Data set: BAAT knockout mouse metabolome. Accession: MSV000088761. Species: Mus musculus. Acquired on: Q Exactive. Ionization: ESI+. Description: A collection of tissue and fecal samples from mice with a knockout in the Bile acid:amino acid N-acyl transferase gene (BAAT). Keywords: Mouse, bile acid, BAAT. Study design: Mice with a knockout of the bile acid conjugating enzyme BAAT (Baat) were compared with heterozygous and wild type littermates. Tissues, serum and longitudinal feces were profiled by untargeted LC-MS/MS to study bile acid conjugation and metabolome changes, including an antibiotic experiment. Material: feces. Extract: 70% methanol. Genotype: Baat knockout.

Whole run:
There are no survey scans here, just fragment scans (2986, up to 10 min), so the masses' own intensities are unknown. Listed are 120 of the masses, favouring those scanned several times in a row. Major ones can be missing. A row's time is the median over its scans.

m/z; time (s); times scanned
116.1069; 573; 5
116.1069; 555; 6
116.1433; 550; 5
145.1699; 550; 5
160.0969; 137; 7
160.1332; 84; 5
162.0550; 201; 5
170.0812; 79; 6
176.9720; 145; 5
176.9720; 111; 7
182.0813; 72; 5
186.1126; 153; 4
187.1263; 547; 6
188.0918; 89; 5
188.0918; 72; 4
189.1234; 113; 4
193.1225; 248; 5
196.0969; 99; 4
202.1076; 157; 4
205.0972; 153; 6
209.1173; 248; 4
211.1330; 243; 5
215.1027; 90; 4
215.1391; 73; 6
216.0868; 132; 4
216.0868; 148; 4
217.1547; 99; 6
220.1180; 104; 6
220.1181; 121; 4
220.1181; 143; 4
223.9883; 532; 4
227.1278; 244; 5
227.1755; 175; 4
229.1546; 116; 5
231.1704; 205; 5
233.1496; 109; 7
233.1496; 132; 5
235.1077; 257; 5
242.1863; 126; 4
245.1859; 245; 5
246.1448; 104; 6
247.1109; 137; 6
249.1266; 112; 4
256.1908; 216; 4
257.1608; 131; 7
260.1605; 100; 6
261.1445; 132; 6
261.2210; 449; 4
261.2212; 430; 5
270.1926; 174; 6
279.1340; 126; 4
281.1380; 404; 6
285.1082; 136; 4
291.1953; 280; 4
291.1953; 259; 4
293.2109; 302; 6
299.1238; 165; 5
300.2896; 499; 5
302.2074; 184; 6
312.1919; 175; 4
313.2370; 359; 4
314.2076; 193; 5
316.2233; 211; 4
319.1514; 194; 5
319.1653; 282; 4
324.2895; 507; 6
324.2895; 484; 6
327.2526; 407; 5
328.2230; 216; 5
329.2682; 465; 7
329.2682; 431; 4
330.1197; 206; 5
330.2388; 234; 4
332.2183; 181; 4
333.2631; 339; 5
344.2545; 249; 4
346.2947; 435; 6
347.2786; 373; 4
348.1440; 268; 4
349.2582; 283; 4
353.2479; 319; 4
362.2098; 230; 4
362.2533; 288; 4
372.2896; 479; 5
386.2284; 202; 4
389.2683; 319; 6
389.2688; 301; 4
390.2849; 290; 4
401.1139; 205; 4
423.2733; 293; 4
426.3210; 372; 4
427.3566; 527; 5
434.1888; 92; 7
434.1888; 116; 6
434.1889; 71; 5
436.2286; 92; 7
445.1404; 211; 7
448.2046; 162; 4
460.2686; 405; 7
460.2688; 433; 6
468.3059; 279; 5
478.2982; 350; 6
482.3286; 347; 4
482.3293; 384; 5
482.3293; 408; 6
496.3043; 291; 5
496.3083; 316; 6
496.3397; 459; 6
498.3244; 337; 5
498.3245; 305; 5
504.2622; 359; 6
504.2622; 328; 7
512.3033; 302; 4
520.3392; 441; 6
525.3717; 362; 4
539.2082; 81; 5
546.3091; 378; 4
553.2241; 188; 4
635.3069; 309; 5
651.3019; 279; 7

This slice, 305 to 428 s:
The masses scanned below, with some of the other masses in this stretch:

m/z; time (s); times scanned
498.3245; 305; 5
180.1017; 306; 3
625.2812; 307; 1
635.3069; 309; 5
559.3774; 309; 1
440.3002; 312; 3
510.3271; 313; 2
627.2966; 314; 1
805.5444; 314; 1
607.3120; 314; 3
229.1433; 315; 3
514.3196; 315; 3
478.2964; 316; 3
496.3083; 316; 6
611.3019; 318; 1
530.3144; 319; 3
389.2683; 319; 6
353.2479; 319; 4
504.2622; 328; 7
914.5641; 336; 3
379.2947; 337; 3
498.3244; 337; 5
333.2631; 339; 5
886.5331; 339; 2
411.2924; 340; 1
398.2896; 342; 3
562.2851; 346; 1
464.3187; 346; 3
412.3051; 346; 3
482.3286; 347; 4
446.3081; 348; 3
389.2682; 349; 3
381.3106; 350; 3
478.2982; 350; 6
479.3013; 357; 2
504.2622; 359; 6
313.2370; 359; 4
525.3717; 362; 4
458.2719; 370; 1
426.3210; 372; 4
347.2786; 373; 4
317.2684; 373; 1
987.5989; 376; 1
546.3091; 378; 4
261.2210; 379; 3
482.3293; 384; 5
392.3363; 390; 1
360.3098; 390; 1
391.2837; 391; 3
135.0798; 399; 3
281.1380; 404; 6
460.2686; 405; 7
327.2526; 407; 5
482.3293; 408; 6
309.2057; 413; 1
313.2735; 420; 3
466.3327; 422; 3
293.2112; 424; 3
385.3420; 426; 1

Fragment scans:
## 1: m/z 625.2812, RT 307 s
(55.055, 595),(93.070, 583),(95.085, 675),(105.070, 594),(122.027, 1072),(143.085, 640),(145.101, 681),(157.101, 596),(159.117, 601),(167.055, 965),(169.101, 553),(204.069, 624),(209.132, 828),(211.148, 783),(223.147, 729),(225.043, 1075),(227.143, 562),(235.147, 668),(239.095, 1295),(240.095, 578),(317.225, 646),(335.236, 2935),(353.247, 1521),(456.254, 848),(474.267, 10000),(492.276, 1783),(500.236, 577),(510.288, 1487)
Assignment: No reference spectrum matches. No confident formula. Fragments with one fitting formula: 169.101 C13H13+, 159.117 C12H15+, 157.101 C12H13+, 145.101 C11H13+, 143.085 C11H11+, 105.070 C8H9+, 95.085 C7H11+, 93.070 C7H9+, 55.055 C4H7+.

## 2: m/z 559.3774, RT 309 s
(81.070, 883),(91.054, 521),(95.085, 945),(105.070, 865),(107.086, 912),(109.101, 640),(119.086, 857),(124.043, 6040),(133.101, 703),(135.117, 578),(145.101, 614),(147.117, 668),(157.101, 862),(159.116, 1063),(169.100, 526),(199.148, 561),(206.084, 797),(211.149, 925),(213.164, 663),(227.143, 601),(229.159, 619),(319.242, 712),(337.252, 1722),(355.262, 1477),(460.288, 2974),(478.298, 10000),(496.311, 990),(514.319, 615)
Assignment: C29H55N2O6S+; most likely C29H51NO6S as [M+NH4]+. No structure assigned. Estimated probability 0.88. Likely class: Steroids and steroid derivatives.
Peaks: 514.319 C27H48NO6S+ (loss of C2H7N) | 478.298 C27H44NO4S+ | 460.288 C27H42NO3S+ | 337.252 C16H37N2O3S+ | 319.242 C16H35N2O2S+ | 229.159 C16H21O+ | 227.143 C16H19O+ | 213.164 C16H21+ | 211.149 C16H19+ | 199.148 C15H19+ | 169.100 C13H13+ | 159.116 C12H15+ | 157.101 C12H13+ | 147.117 C11H15+ | 145.101 C11H13+ | 135.117 C10H15+ | 133.101 C10H13+ | 124.043 C3H10NO2S+ | 119.086 C9H11+ | 109.101 C8H13+ | 107.086 C8H11+ | 105.070 C8H9+ | 95.085 C7H11+ | 91.054 C7H7+ | 81.070 C6H9+

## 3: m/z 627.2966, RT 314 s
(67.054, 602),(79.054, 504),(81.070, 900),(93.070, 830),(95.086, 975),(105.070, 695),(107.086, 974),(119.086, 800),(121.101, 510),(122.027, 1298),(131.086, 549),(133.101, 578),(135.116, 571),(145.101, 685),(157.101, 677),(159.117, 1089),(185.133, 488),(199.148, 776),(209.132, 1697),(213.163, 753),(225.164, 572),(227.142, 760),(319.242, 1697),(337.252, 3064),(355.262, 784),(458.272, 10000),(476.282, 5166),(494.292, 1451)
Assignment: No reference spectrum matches. No confident formula. Fragments with one fitting formula: 159.117 C12H15+, 157.101 C12H13+, 145.101 C11H13+, 135.116 C10H15+, 133.101 C10H13+, 131.086 C10H11+, 121.101 C9H13+, 119.086 C9H11+, 107.086 C8H11+, 105.070 C8H9+, 95.086 C7H11+, 93.070 C7H9+, 81.070 C6H9+, 79.054 C6H7+, 67.054 C5H7+.

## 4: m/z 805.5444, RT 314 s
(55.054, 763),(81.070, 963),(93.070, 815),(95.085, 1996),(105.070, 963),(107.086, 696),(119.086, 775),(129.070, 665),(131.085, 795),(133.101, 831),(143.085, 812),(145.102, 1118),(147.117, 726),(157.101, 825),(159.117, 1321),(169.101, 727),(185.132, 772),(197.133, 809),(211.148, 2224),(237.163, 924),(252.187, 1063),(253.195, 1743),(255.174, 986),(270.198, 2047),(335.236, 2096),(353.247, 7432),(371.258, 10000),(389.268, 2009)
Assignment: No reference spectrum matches. No confident formula. Fragments with one fitting formula: 169.101 C13H13+, 159.117 C12H15+, 157.101 C12H13+, 147.117 C11H15+, 145.102 C11H13+, 143.085 C11H11+, 133.101 C10H13+, 131.085 C10H11+, 129.070 C10H9+, 119.086 C9H11+, 107.086 C8H11+, 105.070 C8H9+, 95.085 C7H11+, 93.070 C7H9+, 81.070 C6H9+, 55.054 C4H7+.

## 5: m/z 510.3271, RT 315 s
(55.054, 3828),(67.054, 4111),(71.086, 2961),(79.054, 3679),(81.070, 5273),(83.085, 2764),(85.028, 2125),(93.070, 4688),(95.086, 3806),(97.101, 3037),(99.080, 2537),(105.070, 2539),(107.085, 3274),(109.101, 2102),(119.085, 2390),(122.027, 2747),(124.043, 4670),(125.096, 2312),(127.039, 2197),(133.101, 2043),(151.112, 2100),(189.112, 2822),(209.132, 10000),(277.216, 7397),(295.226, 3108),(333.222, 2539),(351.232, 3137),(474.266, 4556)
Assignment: C24H48NO10+; most likely C24H44O10 as [M+NH4]+. No structure assigned. This scan alone may not settle the call. Estimated probability 0.83.
Peaks: 277.216 C18H29O2+ | 209.132 C16H17+ | 189.112 C9H17O4+ | 151.112 C10H15O+ | 133.101 C10H13+ | 127.039 C6H7O3+ | 125.096 C8H13O+ | 119.085 C9H11+ | 109.101 C8H13+ | 107.085 C8H11+ | 105.070 C8H9+ | 99.080 C6H11O+ | 97.101 C7H13+ | 95.086 C7H11+ | 93.070 C7H9+ | 85.028 C4H5O2+ | 83.085 C6H11+ | 81.070 C6H9+ | 79.054 C6H7+ | 71.086 C5H11+ | 67.054 C5H7+ | 55.054 C4H7+

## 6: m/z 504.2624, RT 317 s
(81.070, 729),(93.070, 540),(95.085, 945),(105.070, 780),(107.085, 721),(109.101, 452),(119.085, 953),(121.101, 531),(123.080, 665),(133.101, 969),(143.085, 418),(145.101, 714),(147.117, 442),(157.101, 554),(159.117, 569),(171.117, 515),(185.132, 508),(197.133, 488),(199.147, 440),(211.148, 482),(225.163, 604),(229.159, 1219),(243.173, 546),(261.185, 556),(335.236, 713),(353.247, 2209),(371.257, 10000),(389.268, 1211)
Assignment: Composition C24H42NO8S+; not identified further. Some main peaks are unassigned, so the spectrum may be mixed.

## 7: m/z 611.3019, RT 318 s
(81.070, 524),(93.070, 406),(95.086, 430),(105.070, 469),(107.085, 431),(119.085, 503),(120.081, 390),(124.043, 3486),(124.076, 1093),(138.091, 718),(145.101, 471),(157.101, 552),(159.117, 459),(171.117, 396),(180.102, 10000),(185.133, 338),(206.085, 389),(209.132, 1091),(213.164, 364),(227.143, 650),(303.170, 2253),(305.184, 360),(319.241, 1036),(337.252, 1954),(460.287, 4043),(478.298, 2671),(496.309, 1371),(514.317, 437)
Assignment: Tentative composition C27H43N6O10+. The call may need more than this one scan. Estimated probability 0.71.
Peaks: 460.287 C21H40N4O7+• | 303.170 C17H23N2O3+ | 227.143 C16H19O+ | 209.132 C16H17+ | 180.102 C10H14NO2+ | 159.117 C12H15+ | 157.101 C12H13+ | 145.101 C11H13+ | 138.091 C8H12NO+ | 124.076 C7H10NO+ | 119.085 C9H11+ | 107.085 C8H11+ | 105.070 C8H9+ | 95.086 C7H11+ | 93.070 C7H9+ | 81.070 C6H9+

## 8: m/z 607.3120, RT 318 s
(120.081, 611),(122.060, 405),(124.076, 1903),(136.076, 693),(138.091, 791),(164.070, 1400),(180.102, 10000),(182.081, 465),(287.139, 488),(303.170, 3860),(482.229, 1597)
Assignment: C33H43N4O7+; most likely C33H42N4O7 as [M+H]+. No structure assigned. Estimated probability 0.81. Likely class: Tetrapyrroles and derivatives.
Peaks: 482.229 C26H32N3O6+ | 303.170 C17H23N2O3+ | 287.139 C16H19N2O3+ | 182.081 C9H12NO3+ | 180.102 C10H14NO2+ | 164.070 C9H10NO2+ | 138.091 C8H12NO+ | 136.076 C8H10NO+ | 124.076 C7H10NO+ | 122.060 C7H8NO+ | 120.081 C8H10N+

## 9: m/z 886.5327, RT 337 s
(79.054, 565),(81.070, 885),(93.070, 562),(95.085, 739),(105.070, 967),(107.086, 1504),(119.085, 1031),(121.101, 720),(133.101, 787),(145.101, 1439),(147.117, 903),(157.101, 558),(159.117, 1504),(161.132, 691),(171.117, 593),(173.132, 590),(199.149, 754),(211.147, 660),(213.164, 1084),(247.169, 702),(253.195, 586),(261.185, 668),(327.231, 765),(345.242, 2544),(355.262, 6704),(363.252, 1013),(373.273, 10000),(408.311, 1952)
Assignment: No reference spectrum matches. No confident formula. Fragments with one fitting formula: 173.132 C13H17+, 171.117 C13H15+, 161.132 C12H17+, 159.117 C12H15+, 157.101 C12H13+, 147.117 C11H15+, 145.101 C11H13+, 133.101 C10H13+, 121.101 C9H13+, 119.085 C9H11+, 107.086 C8H11+, 105.070 C8H9+, 95.085 C7H11+, 93.070 C7H9+, 81.070 C6H9+, 79.054 C6H7+.

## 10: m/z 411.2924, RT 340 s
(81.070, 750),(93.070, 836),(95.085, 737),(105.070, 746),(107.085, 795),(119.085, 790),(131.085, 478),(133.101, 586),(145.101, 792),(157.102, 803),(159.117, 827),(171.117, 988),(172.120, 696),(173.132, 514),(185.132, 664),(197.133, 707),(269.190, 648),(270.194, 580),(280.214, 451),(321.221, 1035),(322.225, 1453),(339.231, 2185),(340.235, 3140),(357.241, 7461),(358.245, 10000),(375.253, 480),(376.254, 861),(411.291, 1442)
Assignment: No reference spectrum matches. No confident formula. Fragments with one fitting formula: 173.132 C13H17+, 171.117 C13H15+, 159.117 C12H15+, 157.102 C12H13+, 145.101 C11H13+, 133.101 C10H13+, 119.085 C9H11+, 107.085 C8H11+, 105.070 C8H9+, 95.085 C7H11+, 93.070 C7H9+, 81.070 C6H9+.

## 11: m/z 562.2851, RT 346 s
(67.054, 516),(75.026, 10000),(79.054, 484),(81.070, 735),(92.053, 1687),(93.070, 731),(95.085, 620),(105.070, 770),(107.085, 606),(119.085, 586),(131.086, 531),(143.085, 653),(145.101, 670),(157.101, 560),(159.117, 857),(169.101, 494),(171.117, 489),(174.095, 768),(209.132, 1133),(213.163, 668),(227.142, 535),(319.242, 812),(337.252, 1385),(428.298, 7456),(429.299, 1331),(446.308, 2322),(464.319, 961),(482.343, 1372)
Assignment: C27H48NO7S2+; most likely C27H47NO7S2 as [M+H]+. No structure assigned. Estimated probability 0.72. Likely class: Steroids and steroid derivatives.
Structure candidates for C27H47NO7S2 [M+H]+, most likely first: CSCCNC(=O)CCC(C)C1CCC2C3C(O)CC4CC(OS(=O)(=O)O)CCC4(C)C3CC(O)C12C (in silico), p=12% | CSCCNC(=O)CCC(C)C1CCC2C3C(OS(=O)(=O)O)CC4CC(O)CCC4(C)C3CC(O)C12C (in silico), p=4% | something else, p=84%
Peaks: 464.319 C27H46NO3S+ (loss of H2O4S) | 337.252 C24H33O+ | 319.242 C24H31+ | 227.142 C16H19O+ | 213.163 C16H21+ | 209.132 C16H17+ | 174.095 C8H16NOS+ | 171.117 C13H15+ | 169.101 C13H13+ | 159.117 C12H15+ | 157.101 C12H13+ | 145.101 C11H13+ | 143.085 C11H11+ | 131.086 C10H11+ | 119.085 C9H11+ | 107.085 C8H11+ | 105.070 C8H9+ | 95.085 C7H11+ | 93.070 C7H9+ | 92.053 C3H10NS+ | 81.070 C6H9+ | 79.054 C6H7+ | 75.026 C3H7S+ | 67.054 C5H7+

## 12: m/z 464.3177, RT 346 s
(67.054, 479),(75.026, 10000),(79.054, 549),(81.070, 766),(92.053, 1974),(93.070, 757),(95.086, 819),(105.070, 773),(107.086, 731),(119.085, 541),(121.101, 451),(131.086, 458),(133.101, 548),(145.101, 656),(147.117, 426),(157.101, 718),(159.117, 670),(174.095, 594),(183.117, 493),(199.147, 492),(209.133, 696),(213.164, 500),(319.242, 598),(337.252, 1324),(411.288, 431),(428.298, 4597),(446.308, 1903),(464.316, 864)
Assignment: Tentative composition C27H46NO3S+. Estimated probability 0.89. Likely class: Steroids and steroid derivatives.
Peaks: 464.316 precursor | 446.308 C27H44NO2S+ (loss of H2O) | 428.298 C27H42NOS+ (loss of 2 H2O) | 337.252 C24H33O+ | 319.242 C24H31+ | 213.164 C16H21+ | 209.133 C16H17+ | 199.147 C15H19+ | 183.117 C14H15+ | 174.095 C8H16NOS+ | 159.117 C12H15+ | 157.101 C12H13+ | 147.117 C11H15+ | 145.101 C11H13+ | 133.101 C10H13+ | 131.086 C10H11+ | 121.101 C9H13+ | 119.085 C9H11+ | 107.086 C8H11+ | 105.070 C8H9+ | 95.086 C7H11+ | 93.070 C7H9+ | 92.053 C3H10NS+ | 81.070 C6H9+ | 79.054 C6H7+ | 75.026 C3H7S+ | 67.054 C5H7+

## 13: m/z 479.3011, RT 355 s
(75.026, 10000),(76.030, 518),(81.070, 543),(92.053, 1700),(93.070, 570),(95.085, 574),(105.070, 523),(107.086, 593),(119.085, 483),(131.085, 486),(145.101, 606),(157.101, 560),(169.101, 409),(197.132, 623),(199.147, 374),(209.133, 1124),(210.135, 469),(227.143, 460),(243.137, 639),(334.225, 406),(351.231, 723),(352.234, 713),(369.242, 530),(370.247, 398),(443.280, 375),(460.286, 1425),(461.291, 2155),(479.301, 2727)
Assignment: C27H44NO4S+; most likely C27H43NO4S as [M+H]+. No structure assigned. Estimated probability 0.85. Likely class: Steroids and steroid derivatives. The selected precursor is its M+1 isotope peak.

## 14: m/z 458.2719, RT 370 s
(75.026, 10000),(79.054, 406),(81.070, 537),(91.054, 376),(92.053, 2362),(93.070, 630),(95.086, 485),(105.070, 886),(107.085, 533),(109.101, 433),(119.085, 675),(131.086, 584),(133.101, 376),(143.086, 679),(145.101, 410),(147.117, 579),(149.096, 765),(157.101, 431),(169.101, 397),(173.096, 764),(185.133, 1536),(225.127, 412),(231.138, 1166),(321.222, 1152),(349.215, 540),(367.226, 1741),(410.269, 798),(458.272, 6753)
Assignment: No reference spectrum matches. Formula candidates: C27H40NO3S+ 0.81. If right, neutral C27H39NO3S, [M+H]+. If C27H40NO3S+: fragments: 410.269 C26H36NO3+, 367.226 C24H31O3+, 349.215 C24H29O2+, 321.222 C23H29O+, 231.138 C15H19O2+, 225.127 C16H17O+, 185.133 C14H17+, 173.096 C12H13O+, 157.101 C12H13+, 149.096 C10H13O+, 147.117 C11H15+, 145.101 C11H13+, 143.086 C11H11+, 131.086 C10H11+, 119.085 C9H11+, 109.101 C8H13+, 107.085 C8H11+, 105.070 C8H9+, 95.086 C7H11+, 93.070 C7H9+, 92.053 C3H10NS+, 81.070 C6H9+, 79.054 C6H7+, 75.026 C3H7S+.

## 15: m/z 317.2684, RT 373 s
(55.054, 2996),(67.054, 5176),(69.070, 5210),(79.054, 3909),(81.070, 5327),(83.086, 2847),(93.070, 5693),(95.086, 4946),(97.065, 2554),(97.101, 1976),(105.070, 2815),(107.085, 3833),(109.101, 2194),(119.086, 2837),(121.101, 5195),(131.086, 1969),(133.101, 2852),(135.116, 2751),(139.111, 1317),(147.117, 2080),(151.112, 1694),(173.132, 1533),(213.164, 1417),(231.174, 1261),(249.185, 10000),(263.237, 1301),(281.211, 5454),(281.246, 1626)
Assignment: Composition C18H37O4+; not identified further. Estimated probability 1.00. Likely class: Fatty Acyls.
Peaks: 263.237 C18H31O+ (loss of 3 H2O) | 173.132 C13H17+ | 151.112 C10H15O+ | 147.117 C11H15+ | 139.111 C9H15O+ | 135.116 C10H15+ | 133.101 C10H13+ | 131.086 C10H11+ | 121.101 C9H13+ | 119.086 C9H11+ | 109.101 C8H13+ | 107.085 C8H11+ | 105.070 C8H9+ | 97.101 C7H13+ | 97.065 C6H9O+ | 95.086 C7H11+ | 93.070 C7H9+ | 83.086 C6H11+ | 81.070 C6H9+ | 79.054 C6H7+ | 69.070 C5H9+ | 67.054 C5H7+ | 55.054 C4H7+

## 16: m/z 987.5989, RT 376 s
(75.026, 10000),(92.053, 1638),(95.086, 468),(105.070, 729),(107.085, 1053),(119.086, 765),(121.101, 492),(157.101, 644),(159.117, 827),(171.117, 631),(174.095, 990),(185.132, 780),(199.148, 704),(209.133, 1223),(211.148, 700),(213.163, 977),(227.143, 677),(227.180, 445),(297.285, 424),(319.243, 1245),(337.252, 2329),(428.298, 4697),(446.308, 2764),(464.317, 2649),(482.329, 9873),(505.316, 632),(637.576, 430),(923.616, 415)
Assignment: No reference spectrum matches. No confident formula. Fragments with one fitting formula: 171.117 C13H15+, 159.117 C12H15+, 157.101 C12H13+, 119.086 C9H11+, 107.085 C8H11+, 105.070 C8H9+.

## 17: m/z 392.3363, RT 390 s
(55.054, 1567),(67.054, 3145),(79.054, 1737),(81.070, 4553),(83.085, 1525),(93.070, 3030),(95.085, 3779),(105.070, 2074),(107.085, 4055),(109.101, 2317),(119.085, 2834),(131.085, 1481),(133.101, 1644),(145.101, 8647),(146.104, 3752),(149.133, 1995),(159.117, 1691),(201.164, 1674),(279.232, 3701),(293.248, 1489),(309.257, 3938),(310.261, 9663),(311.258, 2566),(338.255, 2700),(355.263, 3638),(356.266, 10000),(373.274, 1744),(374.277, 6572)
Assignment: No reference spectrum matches. No confident formula. Fragments with one fitting formula: 159.117 C12H15+, 149.133 C11H17+, 145.101 C11H13+, 133.101 C10H13+, 131.085 C10H11+, 119.085 C9H11+, 109.101 C8H13+, 107.085 C8H11+, 105.070 C8H9+, 95.085 C7H11+, 93.070 C7H9+, 83.085 C6H11+, 81.070 C6H9+, 79.054 C6H7+, 67.054 C5H7+, 55.054 C4H7+.

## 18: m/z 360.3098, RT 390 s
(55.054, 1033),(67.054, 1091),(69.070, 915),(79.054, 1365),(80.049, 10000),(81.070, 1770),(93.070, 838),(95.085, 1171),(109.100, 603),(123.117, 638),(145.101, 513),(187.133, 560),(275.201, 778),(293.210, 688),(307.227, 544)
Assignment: Tentative composition C20H42NO4+. This scan alone may not settle the call. Estimated probability 0.80.
Peaks: 187.133 C10H19O3+ | 145.101 C11H13+ | 123.117 C9H15+ | 109.100 C8H13+ | 95.085 C7H11+ | 93.070 C7H9+ | 81.070 C6H9+ | 79.054 C6H7+ | 69.070 C5H9+ | 67.054 C5H7+ | 55.054 C4H7+

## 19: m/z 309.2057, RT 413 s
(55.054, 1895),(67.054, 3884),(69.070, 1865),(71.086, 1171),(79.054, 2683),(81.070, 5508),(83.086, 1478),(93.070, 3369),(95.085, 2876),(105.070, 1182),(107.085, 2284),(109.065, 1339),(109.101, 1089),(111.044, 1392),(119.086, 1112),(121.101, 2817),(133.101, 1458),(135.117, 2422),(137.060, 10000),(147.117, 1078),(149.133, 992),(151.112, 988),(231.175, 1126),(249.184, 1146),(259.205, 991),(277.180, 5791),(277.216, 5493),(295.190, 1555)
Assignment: C18H29O4+; most likely C18H28O4 as [M+H]+. No structure assigned. Estimated probability 0.72.
Peaks: 295.190 C17H27O4+ (loss of CH2) | 277.180 C17H25O3+ (loss of CH4O) | 249.184 C16H25O2+ (loss of C2H4O2) | 231.175 C16H23O+ (loss of C2H6O3) | 151.112 C10H15O+ | 149.133 C11H17+ | 147.117 C11H15+ | 137.060 C8H9O2+ | 135.117 C10H15+ | 133.101 C10H13+ | 121.101 C9H13+ | 119.086 C9H11+ | 111.044 C6H7O2+ | 109.101 C8H13+ | 109.065 C7H9O+ | 107.085 C8H11+ | 105.070 C8H9+ | 95.085 C7H11+ | 93.070 C7H9+ | 83.086 C6H11+ | 81.070 C6H9+ | 79.054 C6H7+ | 71.086 C5H11+ | 69.070 C5H9+ | 67.054 C5H7+ | 55.054 C4H7+

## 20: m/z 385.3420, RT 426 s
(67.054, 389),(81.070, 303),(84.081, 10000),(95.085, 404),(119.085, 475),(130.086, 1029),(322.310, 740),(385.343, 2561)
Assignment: C22H45N2O3+; most likely C22H44N2O3 as [M+H]+. No structure assigned. Estimated probability 0.96. Likely class: Carboxylic acids and derivatives.
Structure candidates for C22H44N2O3 [M+H]+, most likely first: 2-amino-6-(hexadecanoylamino)hexanoic acid, CCCCCCCCCCCCCCCC(=O)NCCCCC(N)C(=O)O, p=18% | Lys-C16:0, CCCCCCCCCCCCCCCC(=O)NC(CCCCN)C(=O)O, p=12% | something else, p=70%
Peaks: 385.343 precursor | 322.310 C21H40NO+ (loss of CH5NO2) | 130.086 C6H12NO2+ | 119.085 C9H11+ | 95.085 C7H11+ | 84.081 C5H10N+

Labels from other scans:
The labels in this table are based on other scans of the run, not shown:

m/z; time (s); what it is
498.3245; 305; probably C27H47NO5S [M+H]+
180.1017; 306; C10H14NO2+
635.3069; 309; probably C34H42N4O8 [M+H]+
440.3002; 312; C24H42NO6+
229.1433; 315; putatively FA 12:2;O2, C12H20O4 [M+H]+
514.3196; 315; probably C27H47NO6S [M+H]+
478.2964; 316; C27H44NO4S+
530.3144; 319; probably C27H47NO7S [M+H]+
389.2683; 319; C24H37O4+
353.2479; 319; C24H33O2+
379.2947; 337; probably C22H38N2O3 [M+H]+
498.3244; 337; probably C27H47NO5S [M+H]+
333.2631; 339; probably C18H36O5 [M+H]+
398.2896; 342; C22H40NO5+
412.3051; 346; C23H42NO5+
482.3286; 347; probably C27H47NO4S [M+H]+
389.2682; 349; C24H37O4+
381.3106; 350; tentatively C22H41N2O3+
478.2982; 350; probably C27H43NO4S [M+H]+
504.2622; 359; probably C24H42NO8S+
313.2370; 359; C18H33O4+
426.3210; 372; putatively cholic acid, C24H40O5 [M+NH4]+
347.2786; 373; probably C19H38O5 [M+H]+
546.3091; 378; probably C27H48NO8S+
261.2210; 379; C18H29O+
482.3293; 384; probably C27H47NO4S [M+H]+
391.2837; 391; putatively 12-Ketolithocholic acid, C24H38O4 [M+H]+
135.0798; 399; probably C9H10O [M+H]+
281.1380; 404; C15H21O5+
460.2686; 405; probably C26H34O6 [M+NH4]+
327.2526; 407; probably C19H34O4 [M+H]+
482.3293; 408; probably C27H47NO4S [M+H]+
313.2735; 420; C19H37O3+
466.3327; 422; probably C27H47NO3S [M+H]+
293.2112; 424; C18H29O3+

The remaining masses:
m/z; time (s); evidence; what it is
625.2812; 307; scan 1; not assigned
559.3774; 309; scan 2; probably C29H51NO6S [M+NH4]+
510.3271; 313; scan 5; probably C24H44O10 [M+NH4]+
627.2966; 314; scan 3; not assigned
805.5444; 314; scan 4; not assigned
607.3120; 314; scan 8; probably C33H42N4O7 [M+H]+
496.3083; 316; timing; probably [M+H-H2O]+ of the molecule that gives 514.3196 (C27H47NO6S)
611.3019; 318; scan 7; tentatively C27H43N6O10+
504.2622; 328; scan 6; probably C24H42NO8S+ (the spectrum may be mixed)
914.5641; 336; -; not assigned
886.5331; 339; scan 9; not assigned
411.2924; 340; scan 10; not assigned
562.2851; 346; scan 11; probably C27H47NO7S2 [M+H]+
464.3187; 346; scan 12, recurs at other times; tentatively C27H46NO3S+ (perhaps background, or a peak's tail)
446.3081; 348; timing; probably [M+H-2H2O]+ of the molecule that gives 482.3286 (C27H47NO4S)
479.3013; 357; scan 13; perhaps an isotope peak of C27H44NO4S+
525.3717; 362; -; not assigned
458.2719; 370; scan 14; not assigned
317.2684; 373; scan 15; C18H37O4+
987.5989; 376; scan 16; not assigned
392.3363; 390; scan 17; not assigned
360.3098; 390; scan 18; tentatively C20H42NO4+
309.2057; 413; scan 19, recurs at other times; probably C18H28O4 [M+H]+ (perhaps background, or a peak's tail)
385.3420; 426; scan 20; probably C22H44N2O3 [M+H]+

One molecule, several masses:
- At 315 s, 2 masses probably come from one molecule, C27H47NO6S: 514.3196 [M+H]+ and 496.3083 [M+H-H2O]+.
- At 347 s, 2 masses probably come from one molecule, C27H47NO4S: 482.3286 [M+H]+ and 446.3081 [M+H-2H2O]+.